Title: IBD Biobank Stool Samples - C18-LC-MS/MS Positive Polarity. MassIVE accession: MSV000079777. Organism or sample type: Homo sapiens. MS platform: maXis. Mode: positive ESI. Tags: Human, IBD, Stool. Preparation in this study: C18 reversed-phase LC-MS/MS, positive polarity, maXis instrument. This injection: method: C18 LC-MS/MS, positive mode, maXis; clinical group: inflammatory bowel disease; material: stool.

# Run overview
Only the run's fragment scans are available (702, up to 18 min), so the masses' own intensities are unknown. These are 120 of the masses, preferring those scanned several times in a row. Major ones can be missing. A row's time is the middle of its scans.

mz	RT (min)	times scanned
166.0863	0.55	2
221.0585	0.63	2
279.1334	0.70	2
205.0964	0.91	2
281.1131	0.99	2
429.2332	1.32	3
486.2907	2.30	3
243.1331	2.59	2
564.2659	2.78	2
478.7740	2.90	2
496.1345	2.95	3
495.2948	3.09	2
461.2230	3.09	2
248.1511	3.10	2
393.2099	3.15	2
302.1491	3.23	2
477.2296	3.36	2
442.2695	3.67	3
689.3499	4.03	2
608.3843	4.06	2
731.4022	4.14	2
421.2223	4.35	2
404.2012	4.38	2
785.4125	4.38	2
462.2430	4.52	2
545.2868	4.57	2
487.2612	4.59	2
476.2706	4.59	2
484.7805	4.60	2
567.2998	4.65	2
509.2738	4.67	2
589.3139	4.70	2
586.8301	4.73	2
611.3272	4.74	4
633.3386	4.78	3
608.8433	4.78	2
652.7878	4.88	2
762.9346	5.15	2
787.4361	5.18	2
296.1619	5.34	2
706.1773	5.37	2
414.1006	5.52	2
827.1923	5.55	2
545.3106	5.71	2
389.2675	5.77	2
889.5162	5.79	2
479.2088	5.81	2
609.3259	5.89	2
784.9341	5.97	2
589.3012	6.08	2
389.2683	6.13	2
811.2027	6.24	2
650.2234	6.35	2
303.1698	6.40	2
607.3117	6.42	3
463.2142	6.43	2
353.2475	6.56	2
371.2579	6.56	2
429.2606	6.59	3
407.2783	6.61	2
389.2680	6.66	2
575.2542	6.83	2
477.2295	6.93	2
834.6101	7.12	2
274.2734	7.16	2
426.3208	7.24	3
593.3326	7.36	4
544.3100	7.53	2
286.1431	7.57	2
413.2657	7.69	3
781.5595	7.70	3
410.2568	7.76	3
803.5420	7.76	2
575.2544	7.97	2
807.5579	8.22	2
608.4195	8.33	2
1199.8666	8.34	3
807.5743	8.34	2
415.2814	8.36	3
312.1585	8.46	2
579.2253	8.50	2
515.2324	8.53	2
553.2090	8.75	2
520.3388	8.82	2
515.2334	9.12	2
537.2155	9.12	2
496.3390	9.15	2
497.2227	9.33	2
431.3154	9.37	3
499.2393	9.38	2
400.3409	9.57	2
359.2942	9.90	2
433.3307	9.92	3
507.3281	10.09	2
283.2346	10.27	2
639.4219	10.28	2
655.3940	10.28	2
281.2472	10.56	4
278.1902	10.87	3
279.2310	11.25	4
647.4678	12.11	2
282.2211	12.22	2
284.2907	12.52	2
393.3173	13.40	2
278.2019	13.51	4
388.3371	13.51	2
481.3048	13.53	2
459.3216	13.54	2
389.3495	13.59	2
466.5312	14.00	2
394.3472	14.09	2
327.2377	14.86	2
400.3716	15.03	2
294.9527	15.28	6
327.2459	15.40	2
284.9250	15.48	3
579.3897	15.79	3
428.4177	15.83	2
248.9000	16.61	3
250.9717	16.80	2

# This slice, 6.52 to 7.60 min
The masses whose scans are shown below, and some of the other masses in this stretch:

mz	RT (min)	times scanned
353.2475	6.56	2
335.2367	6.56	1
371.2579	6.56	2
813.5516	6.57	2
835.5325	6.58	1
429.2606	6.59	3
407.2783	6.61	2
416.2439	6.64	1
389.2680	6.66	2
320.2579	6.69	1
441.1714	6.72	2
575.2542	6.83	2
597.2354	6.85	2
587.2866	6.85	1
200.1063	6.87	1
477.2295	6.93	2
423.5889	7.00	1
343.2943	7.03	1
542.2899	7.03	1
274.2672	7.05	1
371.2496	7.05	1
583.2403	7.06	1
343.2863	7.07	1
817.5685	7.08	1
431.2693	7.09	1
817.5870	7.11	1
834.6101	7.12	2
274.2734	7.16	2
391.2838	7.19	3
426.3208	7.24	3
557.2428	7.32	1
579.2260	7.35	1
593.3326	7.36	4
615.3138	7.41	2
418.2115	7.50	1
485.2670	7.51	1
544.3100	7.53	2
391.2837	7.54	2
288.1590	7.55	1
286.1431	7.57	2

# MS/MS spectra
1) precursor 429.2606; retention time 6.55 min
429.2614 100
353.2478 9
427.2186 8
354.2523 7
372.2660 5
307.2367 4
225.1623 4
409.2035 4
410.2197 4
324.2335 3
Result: Tentative composition C24H38NaO5+.

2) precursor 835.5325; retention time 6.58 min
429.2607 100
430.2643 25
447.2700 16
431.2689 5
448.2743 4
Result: Composition C48H76NaO10+; not identified further. Class: Steroids and steroid derivatives.

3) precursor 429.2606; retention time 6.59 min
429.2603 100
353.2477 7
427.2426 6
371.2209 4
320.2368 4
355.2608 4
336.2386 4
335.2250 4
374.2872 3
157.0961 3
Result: Tentative composition C24H38NaO5+.

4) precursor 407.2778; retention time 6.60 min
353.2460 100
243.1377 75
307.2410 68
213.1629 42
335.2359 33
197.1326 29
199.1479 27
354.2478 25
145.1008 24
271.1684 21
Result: 3-alpha-7-beta-12-keto, C24H38O5, [M+H]+, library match (level 2). SMILES C12(C)CCC(O)CC1CC(O)C1C2CC(=O)C2(C)C(C(C)CCC(=O)O)CCC12.
Peak assignments: 353.2460 = C24H33O2+ (loss of 3 H2O); 335.2359 = C24H31O+; 307.2410 = C23H31+; 213.1629 = C16H21+; 199.1479 = C15H19+; 197.1326 = C15H17+; 145.1008 = C11H13+

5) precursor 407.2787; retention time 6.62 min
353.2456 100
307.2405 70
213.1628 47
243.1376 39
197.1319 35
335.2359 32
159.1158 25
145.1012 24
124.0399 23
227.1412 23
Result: Tentative: 3-alpha-7-beta-12-keto (C24H38O5, [M+H]+), C(C)(CCC(=O)O)C1CCC2C3C(O)CC4CC(O)CCC4(C)C3CC(=O)C12C, or a close isomer.
Peak assignments: 353.2456 = C24H33O2+ (loss of 3 H2O); 335.2359 = C24H31O+; 307.2405 = C23H31+; 213.1628 = C16H21+; 197.1319 = C15H17+; 159.1158 = C12H15+; 145.1012 = C11H13+

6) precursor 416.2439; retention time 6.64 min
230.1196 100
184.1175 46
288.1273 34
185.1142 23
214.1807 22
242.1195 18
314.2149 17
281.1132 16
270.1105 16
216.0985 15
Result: Not annotated.

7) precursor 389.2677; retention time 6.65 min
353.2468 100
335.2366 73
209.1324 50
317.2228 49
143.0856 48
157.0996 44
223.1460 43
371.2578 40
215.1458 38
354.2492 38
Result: Composition C24H37O4+; not identified further.
Peak assignments: 371.2578 = C24H35O3+ (loss of H2O); 353.2468 = C24H33O2+ (loss of 2 H2O); 335.2366 = C24H31O+ (loss of 3 H2O); 209.1324 = C16H17+; 143.0856 = C11H11+

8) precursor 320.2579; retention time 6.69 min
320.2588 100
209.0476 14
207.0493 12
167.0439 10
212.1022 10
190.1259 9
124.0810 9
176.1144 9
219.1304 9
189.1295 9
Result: Tentative composition C20H34NO2+.

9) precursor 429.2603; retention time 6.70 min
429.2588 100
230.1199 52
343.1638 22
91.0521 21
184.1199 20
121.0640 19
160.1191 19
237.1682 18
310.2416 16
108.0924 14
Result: Appears at about the same time as scan 4, and together they fit one molecule, C24H38O5, as [M+H]+ there and [M+Na]+ here. So this ion is probably C24H38NaO5+.

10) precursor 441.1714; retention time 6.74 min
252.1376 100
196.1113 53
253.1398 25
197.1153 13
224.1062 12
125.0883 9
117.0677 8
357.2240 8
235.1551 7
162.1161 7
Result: Not annotated.

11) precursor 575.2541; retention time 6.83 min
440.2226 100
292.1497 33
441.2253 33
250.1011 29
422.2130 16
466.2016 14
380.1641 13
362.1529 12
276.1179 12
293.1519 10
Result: [M+H]+ of C33H35FN2O6. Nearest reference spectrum para-Hydroxyatorvastatin, CC(C)c1c(C(=O)Nc2ccc(O)cc2)c(-c2ccccc2)c(-c2ccc(F)cc2)n1CCC(O)CC(O)CC(=O)O; the fit is partial, so an isomer is as likely. The isomer ortho-Hydroxyatorvastatin (CC(C)c1c(C(=O)Nc2ccccc2O)c(-c2ccccc2)c(-c2ccc(F)cc2)n1CCC(O)CC(O)CC(=O)O) fits about as well.
Peak assignments: 422.2130 = C26H29FNO3+; 292.1497 = C20H19FN+; 276.1179 = C19H15FN+; 250.1011 = C17H13FN+

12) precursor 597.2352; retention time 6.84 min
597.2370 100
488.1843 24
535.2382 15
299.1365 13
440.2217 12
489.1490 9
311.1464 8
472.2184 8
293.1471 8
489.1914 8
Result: Appears at about the same time as scan 11, and the two masses fit one molecule, C33H35FN2O6, as [M+H]+ there and [M+Na]+ here. Likely para-Hydroxyatorvastatin, CC(C)c1c(C(=O)Nc2ccc(O)cc2)c(-c2ccccc2)c(-c2ccc(F)cc2)n1CCC(O)CC(O)CC(=O)O (C33H35FN2O6, [M+Na]+). This ion alone may not settle the call.
Peak assignments: 597.2370 = precursor; 489.1914 = C30H27FN2NaO2+

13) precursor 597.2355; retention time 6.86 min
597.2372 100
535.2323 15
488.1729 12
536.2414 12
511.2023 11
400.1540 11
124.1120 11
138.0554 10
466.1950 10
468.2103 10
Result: Appears at about the same time as scan 11, and together they fit one molecule, C33H35FN2O6, as [M+H]+ there and [M+Na]+ here. The ion is then C33H35FN2NaO6+.
Peak assignments: 597.2372 = precursor; 511.2023 = C31H28FN2O4+; 124.1120 = C8H14N+

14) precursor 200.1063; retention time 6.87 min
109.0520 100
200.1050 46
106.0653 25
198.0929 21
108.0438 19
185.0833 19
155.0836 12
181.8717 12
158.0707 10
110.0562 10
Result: C13H14NO+; most likely C13H13NO as [M+H]+. No structure assigned.
Peak assignments: 200.1050 = precursor; 185.0833 = C12H11NO+•; 109.0520 = C6H7NO+•; 108.0438 = C6H6NO+ (loss of C7H8); 106.0653 = C7H8N+ (loss of C6H6O)

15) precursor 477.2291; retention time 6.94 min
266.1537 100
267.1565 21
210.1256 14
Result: [M+H]+, C29H33ClN2O2, CN(C)C(=O)C(CCN1CCC(O)(c2ccc(Cl)cc2)CC1)(c1ccccc1)c1ccccc1, Loperamide [level 2] Isomers are not excluded.
Peak assignments: 266.1537 = C18H20NO+ (piece *CCC(C(=O)N(C)C)(c1ccccc1)c1ccccc1); 210.1256 = C9H21ClNO2+

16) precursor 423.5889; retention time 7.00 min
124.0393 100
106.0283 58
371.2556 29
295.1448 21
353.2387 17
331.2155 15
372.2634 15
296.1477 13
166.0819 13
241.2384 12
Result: Fragments with one fitting formula: 124.0393 C6H6NO2+.

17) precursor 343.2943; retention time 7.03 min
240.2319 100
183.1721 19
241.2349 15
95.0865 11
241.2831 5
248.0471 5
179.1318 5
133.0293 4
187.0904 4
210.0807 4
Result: Composition C19H39N2O3+; not identified further. Class: Carboxylic acids and derivatives.
Peak assignments: 240.2319 = C15H30NO+

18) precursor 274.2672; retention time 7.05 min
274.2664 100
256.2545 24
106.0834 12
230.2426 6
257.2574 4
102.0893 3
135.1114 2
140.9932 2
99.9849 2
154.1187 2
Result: Unassigned.

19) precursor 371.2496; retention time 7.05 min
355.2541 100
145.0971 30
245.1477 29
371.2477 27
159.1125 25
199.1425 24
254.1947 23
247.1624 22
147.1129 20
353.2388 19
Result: Losses from the precursor: H2O to 353.2388.

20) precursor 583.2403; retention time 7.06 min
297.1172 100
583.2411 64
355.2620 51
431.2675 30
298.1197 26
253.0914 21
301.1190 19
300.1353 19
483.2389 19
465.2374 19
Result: Not annotated.

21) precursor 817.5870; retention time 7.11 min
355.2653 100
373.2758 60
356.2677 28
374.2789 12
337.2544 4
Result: Tentative composition C48H81O10+. A better scan would help confirm this.

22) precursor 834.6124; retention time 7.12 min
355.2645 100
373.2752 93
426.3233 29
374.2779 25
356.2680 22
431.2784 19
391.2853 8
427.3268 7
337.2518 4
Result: Composition C48H84NO10+; not identified further.

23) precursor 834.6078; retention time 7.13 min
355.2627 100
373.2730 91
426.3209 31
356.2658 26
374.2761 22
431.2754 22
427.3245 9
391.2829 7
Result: Composition C48H84NO10+; not identified further.
Peak assignments: 431.2754 = C26H39O5+; 426.3209 = C24H44NO5+; 391.2829 = C24H39O4+; 373.2730 = C24H37O3+; 355.2627 = C24H35O2+

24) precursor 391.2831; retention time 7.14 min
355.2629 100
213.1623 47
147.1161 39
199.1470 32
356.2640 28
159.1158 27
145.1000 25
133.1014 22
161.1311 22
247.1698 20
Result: C24H40O5, seen as [M+H-H2O]+. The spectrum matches cholic acid, OC1CC2CC(O)CCC2(C)C2CC(O)C3(C)C(C(C)CCC(=O)O)CCC3C12 (MSI level 2). Could also be CC(CCC(=O)O)C1CCC2(O)C3C(O)CC4CC(O)CCC4(C)C3CCC12C.
Peak assignments: 355.2629 = C24H35O2+ (loss of 2 H2O); 247.1698 = C16H23O2+; 213.1623 = C16H21+; 199.1470 = C15H19+; 161.1311 = C12H17+; 159.1158 = C12H15+; 147.1161 = C11H15+; 145.1000 = C11H13+; 133.1014 = C10H13+

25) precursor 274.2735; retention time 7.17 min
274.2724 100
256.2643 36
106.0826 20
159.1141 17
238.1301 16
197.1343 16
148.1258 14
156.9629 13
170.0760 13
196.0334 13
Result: Tentative composition C16H36NO2+. Much of the strong signal is not assigned to this ion.

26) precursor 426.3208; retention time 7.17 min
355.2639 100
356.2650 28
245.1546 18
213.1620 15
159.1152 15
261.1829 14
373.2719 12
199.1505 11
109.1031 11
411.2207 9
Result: Elutes with scan 24, and the two masses fit one molecule, C24H40O5, as [M+H-H2O]+ there and [M+NH4]+ here. Tentatively cholic acid, CC(CCC(=O)O)C1CCC2C3C(O)CC4CC(O)CCC4(C)C3CC(O)C12C or a related isomer (C24H40O5, [M+NH4]+). A better scan would help confirm this.
Peak assignments: 373.2719 = C24H37O3+ (loss of 2 H2O + NH3); 355.2639 = C24H35O2+; 213.1620 = C16H21+
Structure candidates for C24H40O5 [M+NH4]+, most likely first: 0.25 cholic acid, CC(CCC(=O)O)C1CCC2C3C(O)CC4CC(O)CCC4(C)C3CC(O)C12C; 0.07 avicholic acid, CC(CCC(=O)O)C1C(O)CC2C3C(O)CC4CC(O)CCC4(C)C3CCC21C; 0.05 1beta,3alpha,7alpha-Trihydroxy-5beta-cholan-24-oic Acid, CC(CCC(=O)O)C1CCC2C3C(O)CC4CC(O)CC(O)C4(C)C3CCC12C; 0.03 CC(CCC(=O)O)C1CC(O)C2C3CCC4CC(O)CCC4(C)C3C(O)CC12C; 0.03 3alpha,12alpha,16alpha-Trihydroxy-5beta-cholan-24-oic Acid, CC(CCC(=O)O)C1C(O)CC2C3CCC4CC(O)CCC4(C)C3CC(O)C21C; 0.57 none of these

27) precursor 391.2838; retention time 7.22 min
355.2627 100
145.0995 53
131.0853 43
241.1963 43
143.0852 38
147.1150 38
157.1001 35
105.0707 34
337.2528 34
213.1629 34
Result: [M+H-H2O]+ of C24H40O5; probably cholic acid, CC(CCC(=O)O)C1CCC2C3C(O)CC4CC(O)CCC4(C)C3CC(O)C12C or a near isomer.

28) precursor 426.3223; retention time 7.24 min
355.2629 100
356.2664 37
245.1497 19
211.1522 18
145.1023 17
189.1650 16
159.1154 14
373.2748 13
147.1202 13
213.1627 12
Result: Elutes with scan 24, and the two masses fit one molecule, C24H40O5, as [M+H-H2O]+ there and [M+NH4]+ here. So this ion is probably C24H44NO5+.

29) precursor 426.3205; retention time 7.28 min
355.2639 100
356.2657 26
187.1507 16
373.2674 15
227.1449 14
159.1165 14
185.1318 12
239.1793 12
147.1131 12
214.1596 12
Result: Comes out with scan 24, and together they fit one molecule, C24H40O5, as [M+H-H2O]+ there and [M+NH4]+ here. [M+NH4]+ of C24H40O5; probably cholic acid, CC(CCC(=O)O)C1CCC2C3C(O)CC4CC(O)CCC4(C)C3CC(O)C12C or a near isomer. Class: Steroids and steroid derivatives.
Peak assignments: 355.2639 = C24H35O2+; 214.1596 = C15H20N+; 185.1318 = C14H17+; 159.1165 = C12H15+
Structure candidates for C24H40O5 [M+NH4]+, most likely first: 0.28 cholic acid, CC(CCC(=O)O)C1CCC2C3C(O)CC4CC(O)CCC4(C)C3CC(O)C12C; 0.08 avicholic acid, CC(CCC(=O)O)C1C(O)CC2C3C(O)CC4CC(O)CCC4(C)C3CCC21C; 0.05 1beta,3alpha,7alpha-Trihydroxy-5beta-cholan-24-oic Acid, CC(CCC(=O)O)C1CCC2C3C(O)CC4CC(O)CC(O)C4(C)C3CCC12C; 0.03 CC(CCC(=O)O)C1CC(O)C2C3CCC4CC(O)CCC4(C)C3C(O)CC12C; 0.03 3alpha,12alpha,16alpha-Trihydroxy-5beta-cholan-24-oic Acid, CC(CCC(=O)O)C1C(O)CC2C3CCC4CC(O)CCC4(C)C3CC(O)C21C; 0.53 none of these

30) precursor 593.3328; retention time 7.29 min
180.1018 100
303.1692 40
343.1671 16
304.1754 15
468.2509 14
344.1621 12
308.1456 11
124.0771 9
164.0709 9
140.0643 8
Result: C33H45N4O6+; most likely C33H44N4O6 as [M+H]+. No structure assigned.
Peak assignments: 468.2509 = C31H34NO3+; 343.1671 = C24H23O2+; 308.1456 = C14H20N4O4+•; 303.1692 = C17H23N2O3+; 180.1018 = C10H14NO2+; 164.0709 = C9H10NO2+
Structure candidates for C33H44N4O6 [M+H]+, most likely first: 0.47 Urobilinogen, CCC1=C(C)C(Cc2[nH]c(Cc3[nH]c(CC4NC(=O)C(C)=C4CC)c(C)c3CCC(=O)O)c(CCC(=O)O)c2C)NC1=O; 0.04 CCC1=C(C)C(Cc2[nH]c(Cc3[nH]c(C=C4NC(=O)C(C)C4CC)c(C)c3CCC(=O)O)c(CCC(=O)O)c2C)NC1=O; 0.04 CCC1=C(C)C(Cc2[nH]c(Cc3[nH]c(CC4NC(=O)C(CC)=C4C)c(C)c3CCC(=O)O)c(CCC(=O)O)c2C)NC1=O; 0.45 none of these

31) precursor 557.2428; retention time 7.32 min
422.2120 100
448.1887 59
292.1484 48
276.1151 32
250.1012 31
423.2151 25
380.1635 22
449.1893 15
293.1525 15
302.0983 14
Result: C33H34FN2O5+; most likely C33H33FN2O5 as [M+H]+. No structure assigned. Class: Pyrroles.
Peak assignments: 302.0983 = C20H13FNO+; 292.1484 = C20H19FN+; 250.1012 = C17H13FN+
Structure candidates for C33H33FN2O5 [M+H]+, most likely first: 0.14 O-Hydroxyatorvastatin lactone, CC(C)c1c(C(=O)Nc2ccccc2O)c(-c2ccccc2)c(-c2ccc(F)cc2)n1CCC1CC(O)CC(=O)O1; 0.13 P-Hydroxyatorvastatin lactone, CC(C)c1c(C(=O)Nc2ccc(O)cc2)c(-c2ccccc2)c(-c2ccc(F)cc2)n1CCC1CC(O)CC(=O)O1; 0.06 CC(C)c1c(C(=O)Nc2ccc(O)cc2)c(-c2ccccc2)c(-c2ccc(F)cc2)n1CCC(O)CC=CC(=O)O (in silico); 0.67 none of these

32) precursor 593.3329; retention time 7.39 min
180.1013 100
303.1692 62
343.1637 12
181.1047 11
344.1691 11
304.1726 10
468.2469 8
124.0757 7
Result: Tentatively Urobilinogen, CCC1=C(C)C(Cc2[nH]c(Cc3[nH]c(CC4NC(=O)C(C)=C4CC)c(C)c3CCC(=O)O)c(CCC(=O)O)c2C)NC1=O or a related isomer (C33H44N4O6, [M+H]+).
Peak assignments: 468.2469 = C26H34N3O5+; 344.1691 = C14H24N4O6+•; 343.1637 = C19H23N2O4+; 303.1692 = C17H23N2O3+; 180.1013 = C10H14NO2+; 124.0757 = C7H10NO+
Structure candidates for C33H44N4O6 [M+H]+, most likely first: 0.40 Urobilinogen, CCC1=C(C)C(Cc2[nH]c(Cc3[nH]c(CC4NC(=O)C(C)=C4CC)c(C)c3CCC(=O)O)c(CCC(=O)O)c2C)NC1=O; 0.06 CCC1=C(C)C(Cc2[nH]c(Cc3[nH]c(CC4NC(=O)C(CC)=C4C)c(C)c3CCC(=O)O)c(CCC(=O)O)c2C)NC1=O; 0.54 none of these

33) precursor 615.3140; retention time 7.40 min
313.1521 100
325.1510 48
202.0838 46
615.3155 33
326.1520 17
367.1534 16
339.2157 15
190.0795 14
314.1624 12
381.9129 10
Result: Comes out with scan 32, and the two masses fit one molecule, C33H44N4O6, as [M+H]+ there and [M+Na]+ here. The ion is then C33H44N4NaO6+.
Peak assignments: 615.3155 = precursor; 202.0838 = C10H13NNaO2+; 190.0795 = C4H13N3NaO4+
Structure candidates for C33H44N4O6 [M+Na]+, most likely first: 0.47 Urobilinogen, CCC1=C(C)C(Cc2[nH]c(Cc3[nH]c(CC4NC(=O)C(C)=C4CC)c(C)c3CCC(=O)O)c(CCC(=O)O)c2C)NC1=O; 0.53 none of these

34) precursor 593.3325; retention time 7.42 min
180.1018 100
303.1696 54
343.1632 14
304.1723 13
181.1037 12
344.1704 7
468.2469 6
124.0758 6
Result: Tentatively Urobilinogen, CCC1=C(C)C(Cc2[nH]c(Cc3[nH]c(CC4NC(=O)C(C)=C4CC)c(C)c3CCC(=O)O)c(CCC(=O)O)c2C)NC1=O (C33H44N4O6, [M+H]+).
Peak assignments: 468.2469 = C26H34N3O5+; 343.1632 = C19H23N2O4+; 303.1696 = C17H23N2O3+; 180.1018 = C10H14NO2+; 124.0758 = C7H10NO+
Structure candidates for C33H44N4O6 [M+H]+, most likely first: 0.65 Urobilinogen, CCC1=C(C)C(Cc2[nH]c(Cc3[nH]c(CC4NC(=O)C(C)=C4CC)c(C)c3CCC(=O)O)c(CCC(=O)O)c2C)NC1=O; 0.06 CCC1=C(C)C(Cc2[nH]c(Cc3[nH]c(CC4NC(=O)C(CC)=C4C)c(C)c3CCC(=O)O)c(CCC(=O)O)c2C)NC1=O; 0.29 none of these

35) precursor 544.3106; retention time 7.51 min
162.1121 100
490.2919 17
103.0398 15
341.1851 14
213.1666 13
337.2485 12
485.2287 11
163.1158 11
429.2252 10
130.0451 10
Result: Tentative composition C27H46NO10+.
Peak assignments: 429.2252 = C25H33O6+; 162.1121 = C7H16NO3+

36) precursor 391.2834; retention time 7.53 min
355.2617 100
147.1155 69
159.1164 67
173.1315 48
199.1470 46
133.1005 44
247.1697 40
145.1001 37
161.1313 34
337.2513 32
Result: Composition C24H39O4+; not identified further. Class: Steroids and steroid derivatives.
Peak assignments: 355.2617 = C24H35O2+ (loss of 2 H2O); 337.2513 = C24H33O+ (loss of 3 H2O); 247.1697 = C16H23O2+; 199.1470 = C15H19+; 173.1315 = C13H17+; 161.1313 = C12H17+; 159.1164 = C12H15+; 147.1155 = C11H15+; 145.1001 = C11H13+; 133.1005 = C10H13+

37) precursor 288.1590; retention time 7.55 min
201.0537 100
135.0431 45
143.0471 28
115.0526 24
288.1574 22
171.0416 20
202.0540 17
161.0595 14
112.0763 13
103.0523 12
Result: Composition C17H22NO3+; not identified further. Class: Benzodioxoles.
Peak assignments: 288.1574 = precursor; 201.0537 = C12H9O3+ (loss of C5H13N); 161.0595 = C10H9O2+; 135.0431 = C8H7O2+

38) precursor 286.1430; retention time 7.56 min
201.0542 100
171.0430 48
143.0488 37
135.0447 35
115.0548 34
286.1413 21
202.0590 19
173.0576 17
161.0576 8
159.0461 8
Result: Fragments with one fitting formula: 115.0548 C9H7+. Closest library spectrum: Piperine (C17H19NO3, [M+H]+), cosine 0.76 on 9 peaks; too weak to name it.

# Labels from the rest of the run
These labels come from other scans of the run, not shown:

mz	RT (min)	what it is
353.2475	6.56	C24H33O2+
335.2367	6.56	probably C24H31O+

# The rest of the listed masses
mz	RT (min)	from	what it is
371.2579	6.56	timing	probably [M+H-2H2O]+ of the molecule that gives 407.2783 (putatively 3-alpha-7-beta-12-keto)
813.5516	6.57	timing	probably [2M+H]+ of the molecule that gives 407.2783 (putatively 3-alpha-7-beta-12-keto)
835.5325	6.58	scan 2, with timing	probably [2M+Na]+ of the molecule that gives 407.2783 (putatively 3-alpha-7-beta-12-keto)
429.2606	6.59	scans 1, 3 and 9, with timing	probably [M+Na]+ of the molecule that gives 407.2783 (putatively 3-alpha-7-beta-12-keto)
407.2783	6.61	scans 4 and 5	putatively 3-alpha-7-beta-12-keto, C24H38O5 [M+H]+
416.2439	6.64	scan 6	unknown
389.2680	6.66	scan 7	C24H37O4+
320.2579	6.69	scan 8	tentatively C20H34NO2+
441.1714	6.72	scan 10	unknown
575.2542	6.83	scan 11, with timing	probably [M+H]+ of the molecule that gives 597.2354 (likely para-Hydroxyatorvastatin)
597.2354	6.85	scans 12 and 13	likely para-Hydroxyatorvastatin, C33H35FN2O6 [M+Na]+
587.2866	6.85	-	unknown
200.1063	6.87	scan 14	probably C13H13NO [M+H]+
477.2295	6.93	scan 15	putatively Loperamide, C29H33ClN2O2 [M+H]+
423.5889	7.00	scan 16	unknown
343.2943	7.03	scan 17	C19H39N2O3+
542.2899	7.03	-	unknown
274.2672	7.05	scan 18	unknown
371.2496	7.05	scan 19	unknown
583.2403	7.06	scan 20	unknown
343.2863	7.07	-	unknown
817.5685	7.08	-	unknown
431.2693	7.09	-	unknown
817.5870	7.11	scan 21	tentatively C48H81O10+
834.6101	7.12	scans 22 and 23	probably C48H84NO10+
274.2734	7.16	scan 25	tentatively C16H36NO2+ (the spectrum may be mixed)
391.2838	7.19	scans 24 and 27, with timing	probably [M+H-H2O]+ of the molecule that gives 426.3208 (likely cholic acid or an isomer)
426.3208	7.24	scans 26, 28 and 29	likely cholic acid or an isomer, C24H40O5 [M+NH4]+
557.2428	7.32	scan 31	probably C33H33FN2O5 [M+H]+
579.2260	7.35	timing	probably [M+Na]+ of the molecule that gives 557.2428 (C33H33FN2O5)
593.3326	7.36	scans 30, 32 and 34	tentatively Urobilinogen or an isomer, C33H44N4O6 [M+H]+
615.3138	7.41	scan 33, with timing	probably [M+Na]+ of the molecule that gives 593.3326 (tentatively Urobilinogen or an isomer)
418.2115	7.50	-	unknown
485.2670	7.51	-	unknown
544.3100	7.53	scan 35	tentatively C27H46NO10+
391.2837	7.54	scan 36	C24H39O4+
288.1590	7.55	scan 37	C17H22NO3+
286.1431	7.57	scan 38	unknown

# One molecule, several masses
- At 6.61 min, 5 masses probably come from one molecule, putatively 3-alpha-7-beta-12-keto (C24H38O5): 407.2783 [M+H]+, 429.2606 [M+Na]+, 371.2579 [M+H-2H2O]+, 813.5516 [2M+H]+ and 835.5325 [2M+Na]+.
- At 6.85 min, 2 masses probably come from one molecule, likely para-Hydroxyatorvastatin (C33H35FN2O6): 597.2354 [M+Na]+ and 575.2542 [M+H]+.
- At 7.24 min, 2 masses probably come from one molecule, likely cholic acid or an isomer (C24H40O5): 426.3208 [M+NH4]+ and 391.2838 [M+H-H2O]+.
- At 7.32 min, 2 masses probably come from one molecule, C33H33FN2O5: 557.2428 [M+H]+ and 579.2260 [M+Na]+.
- At 7.36 min, 2 masses probably come from one molecule, tentatively Urobilinogen or an isomer (C33H44N4O6): 593.3326 [M+H]+ and 615.3138 [M+Na]+.